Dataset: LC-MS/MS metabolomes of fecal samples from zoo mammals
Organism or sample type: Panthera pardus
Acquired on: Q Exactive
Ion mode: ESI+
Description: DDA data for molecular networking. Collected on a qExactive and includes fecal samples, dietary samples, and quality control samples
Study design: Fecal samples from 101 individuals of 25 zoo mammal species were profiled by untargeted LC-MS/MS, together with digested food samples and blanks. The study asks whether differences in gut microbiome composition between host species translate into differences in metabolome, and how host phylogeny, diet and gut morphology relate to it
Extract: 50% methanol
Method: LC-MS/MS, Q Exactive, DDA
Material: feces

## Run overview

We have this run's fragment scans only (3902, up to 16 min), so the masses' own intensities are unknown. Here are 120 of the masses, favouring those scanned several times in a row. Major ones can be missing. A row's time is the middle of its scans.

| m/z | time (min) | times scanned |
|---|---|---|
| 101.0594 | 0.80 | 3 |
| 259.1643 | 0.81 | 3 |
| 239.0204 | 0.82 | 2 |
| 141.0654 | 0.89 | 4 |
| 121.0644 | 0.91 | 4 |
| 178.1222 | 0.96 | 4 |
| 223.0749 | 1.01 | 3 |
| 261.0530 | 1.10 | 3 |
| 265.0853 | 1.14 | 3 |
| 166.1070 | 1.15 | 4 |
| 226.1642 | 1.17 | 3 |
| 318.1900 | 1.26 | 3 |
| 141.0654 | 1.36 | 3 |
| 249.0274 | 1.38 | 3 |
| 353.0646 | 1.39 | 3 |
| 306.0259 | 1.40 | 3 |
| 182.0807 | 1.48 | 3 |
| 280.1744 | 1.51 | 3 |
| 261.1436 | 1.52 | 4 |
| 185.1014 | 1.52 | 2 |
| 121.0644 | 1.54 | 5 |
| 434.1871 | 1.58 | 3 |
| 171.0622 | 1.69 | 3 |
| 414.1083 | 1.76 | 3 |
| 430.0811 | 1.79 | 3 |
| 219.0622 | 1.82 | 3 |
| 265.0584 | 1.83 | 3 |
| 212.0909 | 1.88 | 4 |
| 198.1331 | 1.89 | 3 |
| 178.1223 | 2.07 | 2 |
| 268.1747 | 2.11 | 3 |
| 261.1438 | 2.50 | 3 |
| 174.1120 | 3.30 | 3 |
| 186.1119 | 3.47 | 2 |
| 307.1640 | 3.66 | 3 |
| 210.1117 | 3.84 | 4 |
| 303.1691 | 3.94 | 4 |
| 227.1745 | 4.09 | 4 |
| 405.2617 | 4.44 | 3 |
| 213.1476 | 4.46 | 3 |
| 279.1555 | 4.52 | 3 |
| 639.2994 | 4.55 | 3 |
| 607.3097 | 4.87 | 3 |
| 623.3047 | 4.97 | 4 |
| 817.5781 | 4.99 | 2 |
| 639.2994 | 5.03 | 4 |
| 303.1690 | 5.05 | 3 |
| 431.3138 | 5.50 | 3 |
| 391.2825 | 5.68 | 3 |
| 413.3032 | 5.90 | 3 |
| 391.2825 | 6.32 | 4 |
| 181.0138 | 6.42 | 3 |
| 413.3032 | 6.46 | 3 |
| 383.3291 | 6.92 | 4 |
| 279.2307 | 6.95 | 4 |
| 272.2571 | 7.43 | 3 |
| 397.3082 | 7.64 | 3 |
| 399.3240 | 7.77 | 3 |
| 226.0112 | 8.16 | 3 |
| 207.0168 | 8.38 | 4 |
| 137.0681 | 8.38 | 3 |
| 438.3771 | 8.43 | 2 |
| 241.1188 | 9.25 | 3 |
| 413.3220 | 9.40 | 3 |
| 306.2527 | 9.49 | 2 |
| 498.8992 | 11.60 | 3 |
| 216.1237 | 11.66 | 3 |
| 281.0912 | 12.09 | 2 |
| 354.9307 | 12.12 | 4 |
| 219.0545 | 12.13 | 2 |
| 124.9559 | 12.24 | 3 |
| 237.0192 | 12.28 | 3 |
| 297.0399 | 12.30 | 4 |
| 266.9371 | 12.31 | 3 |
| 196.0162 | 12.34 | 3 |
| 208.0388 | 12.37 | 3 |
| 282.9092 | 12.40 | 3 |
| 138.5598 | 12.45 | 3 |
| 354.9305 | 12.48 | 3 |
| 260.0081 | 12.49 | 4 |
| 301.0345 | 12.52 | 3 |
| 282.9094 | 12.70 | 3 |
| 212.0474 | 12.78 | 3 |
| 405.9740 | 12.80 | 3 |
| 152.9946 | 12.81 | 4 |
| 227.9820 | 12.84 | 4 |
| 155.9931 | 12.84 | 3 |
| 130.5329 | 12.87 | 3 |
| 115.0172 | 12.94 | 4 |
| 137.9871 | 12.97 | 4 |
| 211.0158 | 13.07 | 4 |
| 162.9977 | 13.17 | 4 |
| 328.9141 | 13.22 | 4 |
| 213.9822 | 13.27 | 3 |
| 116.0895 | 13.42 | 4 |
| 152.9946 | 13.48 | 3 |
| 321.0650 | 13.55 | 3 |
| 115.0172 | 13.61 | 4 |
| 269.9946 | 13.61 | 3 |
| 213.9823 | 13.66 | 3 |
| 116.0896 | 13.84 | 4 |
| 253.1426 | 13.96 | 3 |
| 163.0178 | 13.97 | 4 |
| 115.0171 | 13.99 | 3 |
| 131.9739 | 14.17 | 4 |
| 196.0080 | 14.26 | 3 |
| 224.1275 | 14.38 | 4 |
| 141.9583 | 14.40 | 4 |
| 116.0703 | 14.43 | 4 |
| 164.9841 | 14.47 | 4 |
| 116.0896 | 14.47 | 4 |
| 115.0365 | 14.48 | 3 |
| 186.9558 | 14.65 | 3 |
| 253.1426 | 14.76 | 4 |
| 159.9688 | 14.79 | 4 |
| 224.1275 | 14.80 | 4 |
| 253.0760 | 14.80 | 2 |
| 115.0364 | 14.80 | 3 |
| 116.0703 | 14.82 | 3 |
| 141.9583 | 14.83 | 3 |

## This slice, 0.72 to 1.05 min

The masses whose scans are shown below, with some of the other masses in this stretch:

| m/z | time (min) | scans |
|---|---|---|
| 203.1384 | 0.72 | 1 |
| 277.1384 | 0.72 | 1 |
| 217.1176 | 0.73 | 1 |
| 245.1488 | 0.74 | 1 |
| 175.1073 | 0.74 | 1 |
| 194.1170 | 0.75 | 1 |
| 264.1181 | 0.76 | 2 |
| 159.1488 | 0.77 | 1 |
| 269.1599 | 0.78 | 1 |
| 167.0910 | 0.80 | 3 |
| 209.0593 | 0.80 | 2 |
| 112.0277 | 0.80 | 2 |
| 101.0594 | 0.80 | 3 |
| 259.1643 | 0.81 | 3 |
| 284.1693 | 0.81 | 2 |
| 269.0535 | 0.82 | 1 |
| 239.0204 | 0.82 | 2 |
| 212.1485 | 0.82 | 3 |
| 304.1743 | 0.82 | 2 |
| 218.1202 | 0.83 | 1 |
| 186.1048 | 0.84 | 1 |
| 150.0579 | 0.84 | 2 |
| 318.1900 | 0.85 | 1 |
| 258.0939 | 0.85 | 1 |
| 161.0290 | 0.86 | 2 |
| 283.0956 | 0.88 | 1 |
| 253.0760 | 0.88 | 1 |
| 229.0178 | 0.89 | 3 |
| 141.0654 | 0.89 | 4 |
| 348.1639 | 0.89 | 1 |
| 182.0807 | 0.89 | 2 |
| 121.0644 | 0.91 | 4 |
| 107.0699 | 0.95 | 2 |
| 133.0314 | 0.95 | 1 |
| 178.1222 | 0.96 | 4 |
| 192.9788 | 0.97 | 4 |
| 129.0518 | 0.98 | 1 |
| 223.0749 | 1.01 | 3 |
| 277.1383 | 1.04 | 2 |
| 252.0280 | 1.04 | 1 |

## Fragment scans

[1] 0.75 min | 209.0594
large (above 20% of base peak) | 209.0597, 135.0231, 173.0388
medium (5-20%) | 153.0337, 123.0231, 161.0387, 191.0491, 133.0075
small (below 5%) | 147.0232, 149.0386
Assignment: Probably not a sample metabolite as such: calcium adduct ion, CaC8H13N2O2+. This scan alone may not settle the call. Confidence 0.69.

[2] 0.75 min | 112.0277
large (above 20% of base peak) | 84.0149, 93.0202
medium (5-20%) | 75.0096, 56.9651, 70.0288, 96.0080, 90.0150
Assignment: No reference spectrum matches. No confident formula. Fragments with one fitting formula: 96.0080 C4H2NO2+, 70.0288 C3H4NO+.

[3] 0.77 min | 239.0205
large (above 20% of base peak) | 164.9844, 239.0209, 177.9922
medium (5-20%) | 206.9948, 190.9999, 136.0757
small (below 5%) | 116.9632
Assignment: Probably not a sample metabolite as such: iron adduct ion, FeC6H15O6+. Confidence 0.93.

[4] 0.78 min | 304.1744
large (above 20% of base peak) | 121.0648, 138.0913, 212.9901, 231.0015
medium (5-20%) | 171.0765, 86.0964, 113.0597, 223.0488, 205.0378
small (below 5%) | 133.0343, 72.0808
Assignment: Best ion formula, uncertain: C14H26NO6+. This spectrum alone may not be enough to confirm it. Confidence 0.66.
Peaks: 113.0597 C6H9O2+; 121.0648 C8H9O+

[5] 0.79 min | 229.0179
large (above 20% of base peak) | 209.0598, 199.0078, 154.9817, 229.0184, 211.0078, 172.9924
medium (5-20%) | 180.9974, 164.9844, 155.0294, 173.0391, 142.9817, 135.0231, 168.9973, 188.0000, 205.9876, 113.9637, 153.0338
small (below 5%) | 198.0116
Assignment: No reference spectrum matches. No confident formula. Precursor loses H2O to 211.0078, CH2O to 199.0078.

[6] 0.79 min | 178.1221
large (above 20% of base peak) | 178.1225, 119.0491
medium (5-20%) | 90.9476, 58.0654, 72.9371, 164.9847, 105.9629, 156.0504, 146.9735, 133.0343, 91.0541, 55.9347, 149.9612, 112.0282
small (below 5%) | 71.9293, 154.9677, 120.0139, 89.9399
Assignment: Ion C11H16NO+, likely [M+H]+ of C11H15NO; structure open.

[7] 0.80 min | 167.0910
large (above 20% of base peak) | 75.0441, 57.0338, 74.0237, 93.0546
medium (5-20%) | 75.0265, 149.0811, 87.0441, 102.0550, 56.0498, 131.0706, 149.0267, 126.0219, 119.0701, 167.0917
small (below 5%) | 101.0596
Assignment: [M+H]+ of C6H14O5, probably Diglycerol, OCC(O)COCC(O)CO. Confidence 0.74.
Peaks: 57.0338 C3H5O+; 75.0441 C3H7O2+ (loss of C3H8O3); 87.0441 C4H7O2+; 93.0546 C3H9O3+ (loss of C3H6O2); 101.0596 C5H9O2+; 119.0701 C5H11O3+ (loss of CH4O2); 131.0706 C6H11O3+ (loss of 2 H2O); 149.0811 C6H13O4+ (loss of H2O); 167.0917 precursor
Structure candidates for C6H14O5 [M+H]+, most likely first: Diglycerol, OCC(O)COCC(O)CO 74%; something else 26%

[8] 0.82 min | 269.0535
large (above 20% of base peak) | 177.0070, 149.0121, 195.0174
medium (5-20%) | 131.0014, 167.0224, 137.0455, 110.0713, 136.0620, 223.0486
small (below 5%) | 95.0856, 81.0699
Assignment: Reads as metal adduct ion. Confidence 0.77.

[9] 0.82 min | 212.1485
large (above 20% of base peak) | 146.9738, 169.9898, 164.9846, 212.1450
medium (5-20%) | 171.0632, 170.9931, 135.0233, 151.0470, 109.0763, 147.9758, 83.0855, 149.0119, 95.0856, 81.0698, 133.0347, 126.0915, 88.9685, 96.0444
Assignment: Best ion formula, uncertain: C8H22NO5+. This ion alone may not settle the call. Some main peaks are unassigned, so the spectrum may be mixed.

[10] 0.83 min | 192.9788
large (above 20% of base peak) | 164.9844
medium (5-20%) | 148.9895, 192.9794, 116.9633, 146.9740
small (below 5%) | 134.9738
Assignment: Reads as inorganic or metal-containing ion. Confidence 0.80.

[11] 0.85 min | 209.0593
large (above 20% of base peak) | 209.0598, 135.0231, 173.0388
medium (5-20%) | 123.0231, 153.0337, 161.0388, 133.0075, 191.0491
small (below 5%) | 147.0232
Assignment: Probably not a sample metabolite as such: calcium adduct ion, CaC8H13N2O2+. This scan alone may not settle the call. Confidence 0.69.

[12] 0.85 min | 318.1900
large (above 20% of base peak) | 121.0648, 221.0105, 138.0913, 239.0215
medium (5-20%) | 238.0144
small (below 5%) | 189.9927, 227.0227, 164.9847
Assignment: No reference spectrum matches. No confident formula. Fragments with one fitting formula: 138.0913 C8H12NO+, 121.0648 C8H9O+.

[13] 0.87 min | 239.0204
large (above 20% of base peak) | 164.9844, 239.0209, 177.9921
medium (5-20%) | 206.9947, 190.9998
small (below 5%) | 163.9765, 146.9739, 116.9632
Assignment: Probably not a sample metabolite as such: iron adduct ion, FeC6H15O6+. Confidence 0.93.

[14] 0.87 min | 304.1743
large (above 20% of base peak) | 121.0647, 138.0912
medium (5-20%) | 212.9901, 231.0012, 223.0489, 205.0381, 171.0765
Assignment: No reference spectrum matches. Tentative formulas, best first: C14H26NO6+ 0.46. Fragments with one fitting formula: 138.0912 C8H12NO+, 121.0647 C8H9O+.

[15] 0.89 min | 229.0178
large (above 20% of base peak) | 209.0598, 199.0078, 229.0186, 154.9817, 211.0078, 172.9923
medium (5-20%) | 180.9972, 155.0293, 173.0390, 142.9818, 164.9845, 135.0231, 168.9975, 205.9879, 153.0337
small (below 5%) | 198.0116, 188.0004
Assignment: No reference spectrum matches. No confident formula. Precursor loses H2O to 211.0078, CH2O to 199.0078.

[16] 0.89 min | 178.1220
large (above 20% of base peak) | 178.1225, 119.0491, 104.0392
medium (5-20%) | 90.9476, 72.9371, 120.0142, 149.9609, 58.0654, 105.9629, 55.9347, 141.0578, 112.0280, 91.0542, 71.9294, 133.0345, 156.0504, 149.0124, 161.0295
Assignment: Best ion formula, uncertain: C11H16NO+.

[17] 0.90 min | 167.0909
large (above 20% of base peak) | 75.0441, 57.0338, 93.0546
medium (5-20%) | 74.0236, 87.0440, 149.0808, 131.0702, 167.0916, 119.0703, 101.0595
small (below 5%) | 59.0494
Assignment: [M+H]+ of C6H14O5, probably Diglycerol, OCC(O)COCC(O)CO. Confidence 0.75. Likely class: Glycerolipids.
Peaks: 57.0338 C3H5O+; 59.0494 C3H7O+; 75.0441 C3H7O2+ (loss of C3H8O3); 87.0440 C4H7O2+; 93.0546 C3H9O3+ (loss of C3H6O2); 101.0595 C5H9O2+; 119.0703 C5H11O3+ (loss of CH4O2); 131.0702 C6H11O3+ (loss of 2 H2O); 149.0808 C6H13O4+ (loss of H2O); 167.0916 precursor
Structure candidates for C6H14O5 [M+H]+, most likely first: Diglycerol, OCC(O)COCC(O)CO 75%; something else 25%

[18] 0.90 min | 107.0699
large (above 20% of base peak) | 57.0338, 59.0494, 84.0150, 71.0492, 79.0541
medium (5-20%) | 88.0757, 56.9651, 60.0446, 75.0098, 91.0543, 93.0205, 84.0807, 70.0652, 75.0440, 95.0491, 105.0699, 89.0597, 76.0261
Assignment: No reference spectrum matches. No confident formula. Precursor loses 2 H2O to 71.0492. Fragments with one fitting formula: 89.0597 C4H9O2+, 84.0807 C5H10N+, 75.0440 C3H7O2+, 70.0652 C4H8N+, 60.0446 C2H6NO+, 59.0494 C3H7O+.

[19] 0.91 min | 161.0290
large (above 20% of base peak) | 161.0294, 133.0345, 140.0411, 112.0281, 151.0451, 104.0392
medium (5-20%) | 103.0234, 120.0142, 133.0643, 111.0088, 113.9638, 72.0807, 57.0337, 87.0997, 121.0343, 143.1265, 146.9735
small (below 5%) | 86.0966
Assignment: Probably not a sample metabolite as such: magnesium adduct ion, MgC5H8NO2Na+. Confidence 0.67.

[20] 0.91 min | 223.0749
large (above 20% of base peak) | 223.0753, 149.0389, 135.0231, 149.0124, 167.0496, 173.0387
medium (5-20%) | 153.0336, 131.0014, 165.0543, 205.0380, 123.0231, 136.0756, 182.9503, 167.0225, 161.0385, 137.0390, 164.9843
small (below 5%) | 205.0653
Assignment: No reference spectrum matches. No confident formula.

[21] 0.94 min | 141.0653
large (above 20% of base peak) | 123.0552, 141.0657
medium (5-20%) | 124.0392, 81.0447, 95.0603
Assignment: [M+H]+ of C6H8N2O2; best candidate, uncertain: imidazole propionate, O=C(O)CCc1c[nH]cn1. Confidence 0.52. Likely class: Azoles.
Peaks: 81.0447 C4H5N2+ (loss of C2H4O2); 95.0603 C5H7N2+ (loss of CH2O2); 123.0552 C6H7N2O+ (loss of H2O); 124.0392 C6H6NO2+ (loss of NH3); 141.0657 precursor
Structure candidates for C6H8N2O2 [M+H]+, most likely first: imidazole propionate, O=C(O)CCc1c[nH]cn1 52%; 2-(1,2-dihydropyrazin-2-yl)acetic acid, O=C(O)CC1C=NC=CN1 5%; something else 43%

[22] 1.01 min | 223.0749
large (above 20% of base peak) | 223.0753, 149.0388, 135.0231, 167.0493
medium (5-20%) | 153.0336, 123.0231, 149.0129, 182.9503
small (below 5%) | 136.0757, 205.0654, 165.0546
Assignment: Level 4: C15H11O2+.
Peaks: 167.0493 C12H7O+ (loss of C3H4O); 205.0654 C15H9O+ (loss of H2O); 223.0753 precursor

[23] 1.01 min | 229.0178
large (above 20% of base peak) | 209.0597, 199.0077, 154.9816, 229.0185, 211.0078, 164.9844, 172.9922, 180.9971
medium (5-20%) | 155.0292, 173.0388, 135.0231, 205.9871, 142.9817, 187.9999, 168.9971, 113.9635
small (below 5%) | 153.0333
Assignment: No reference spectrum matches. No confident formula. Precursor loses H2O to 211.0078, CH2O to 199.0077.

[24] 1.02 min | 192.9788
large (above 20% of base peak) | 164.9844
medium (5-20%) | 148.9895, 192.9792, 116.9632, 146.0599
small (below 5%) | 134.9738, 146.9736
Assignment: Reads as inorganic or metal-containing ion. Confidence 0.80.

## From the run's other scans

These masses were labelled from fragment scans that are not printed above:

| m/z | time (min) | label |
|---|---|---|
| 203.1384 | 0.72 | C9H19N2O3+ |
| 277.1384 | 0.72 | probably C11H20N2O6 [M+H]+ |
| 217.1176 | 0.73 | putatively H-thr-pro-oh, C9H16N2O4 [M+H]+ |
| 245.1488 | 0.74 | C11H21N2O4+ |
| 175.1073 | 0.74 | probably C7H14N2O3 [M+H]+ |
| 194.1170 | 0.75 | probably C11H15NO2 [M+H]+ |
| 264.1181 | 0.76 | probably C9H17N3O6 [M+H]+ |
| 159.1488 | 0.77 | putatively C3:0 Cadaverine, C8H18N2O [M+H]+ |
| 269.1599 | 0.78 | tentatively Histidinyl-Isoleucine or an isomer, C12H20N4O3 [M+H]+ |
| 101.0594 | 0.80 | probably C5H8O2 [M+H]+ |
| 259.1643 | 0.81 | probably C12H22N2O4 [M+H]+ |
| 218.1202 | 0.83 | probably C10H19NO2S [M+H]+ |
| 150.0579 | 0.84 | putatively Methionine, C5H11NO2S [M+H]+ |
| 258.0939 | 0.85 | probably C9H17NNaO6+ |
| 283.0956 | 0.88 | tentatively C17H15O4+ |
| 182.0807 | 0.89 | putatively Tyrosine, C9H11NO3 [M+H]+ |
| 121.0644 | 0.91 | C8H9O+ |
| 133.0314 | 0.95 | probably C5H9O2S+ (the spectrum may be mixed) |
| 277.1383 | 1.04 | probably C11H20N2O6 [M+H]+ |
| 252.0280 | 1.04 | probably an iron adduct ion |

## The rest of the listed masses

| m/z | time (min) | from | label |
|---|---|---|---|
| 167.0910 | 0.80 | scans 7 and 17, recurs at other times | likely Diglycerol, C6H14O5 [M+H]+ (perhaps background, or a peak's tail) |
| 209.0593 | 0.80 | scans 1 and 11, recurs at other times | probably a calcium adduct ion (perhaps background, or a peak's tail) |
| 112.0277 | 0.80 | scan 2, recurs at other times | unassigned (perhaps background, or a peak's tail) |
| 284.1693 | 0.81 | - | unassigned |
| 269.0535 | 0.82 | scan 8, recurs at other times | probably a metal adduct ion (perhaps background, or a peak's tail) |
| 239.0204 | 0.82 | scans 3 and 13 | probably an iron adduct ion |
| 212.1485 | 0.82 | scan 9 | tentatively C8H22NO5+ (the spectrum may be mixed) |
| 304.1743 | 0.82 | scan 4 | tentatively C14H26NO6+ |
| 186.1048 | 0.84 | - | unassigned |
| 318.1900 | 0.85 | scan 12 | unassigned |
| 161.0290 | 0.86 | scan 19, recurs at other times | probably a magnesium adduct ion (perhaps background, or a peak's tail) |
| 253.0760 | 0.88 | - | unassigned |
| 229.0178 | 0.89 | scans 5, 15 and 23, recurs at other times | unassigned (perhaps background, or a peak's tail) |
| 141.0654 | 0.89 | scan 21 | tentatively imidazole propionate, C6H8N2O2 [M+H]+ |
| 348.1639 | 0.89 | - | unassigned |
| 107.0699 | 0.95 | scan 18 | unassigned |
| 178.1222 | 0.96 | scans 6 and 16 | probably C11H15NO [M+H]+ |
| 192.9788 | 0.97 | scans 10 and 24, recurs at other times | probably an inorganic or metal-containing ion (perhaps background, or a peak's tail) |
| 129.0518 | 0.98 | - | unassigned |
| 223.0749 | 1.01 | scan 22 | C15H11O2+ |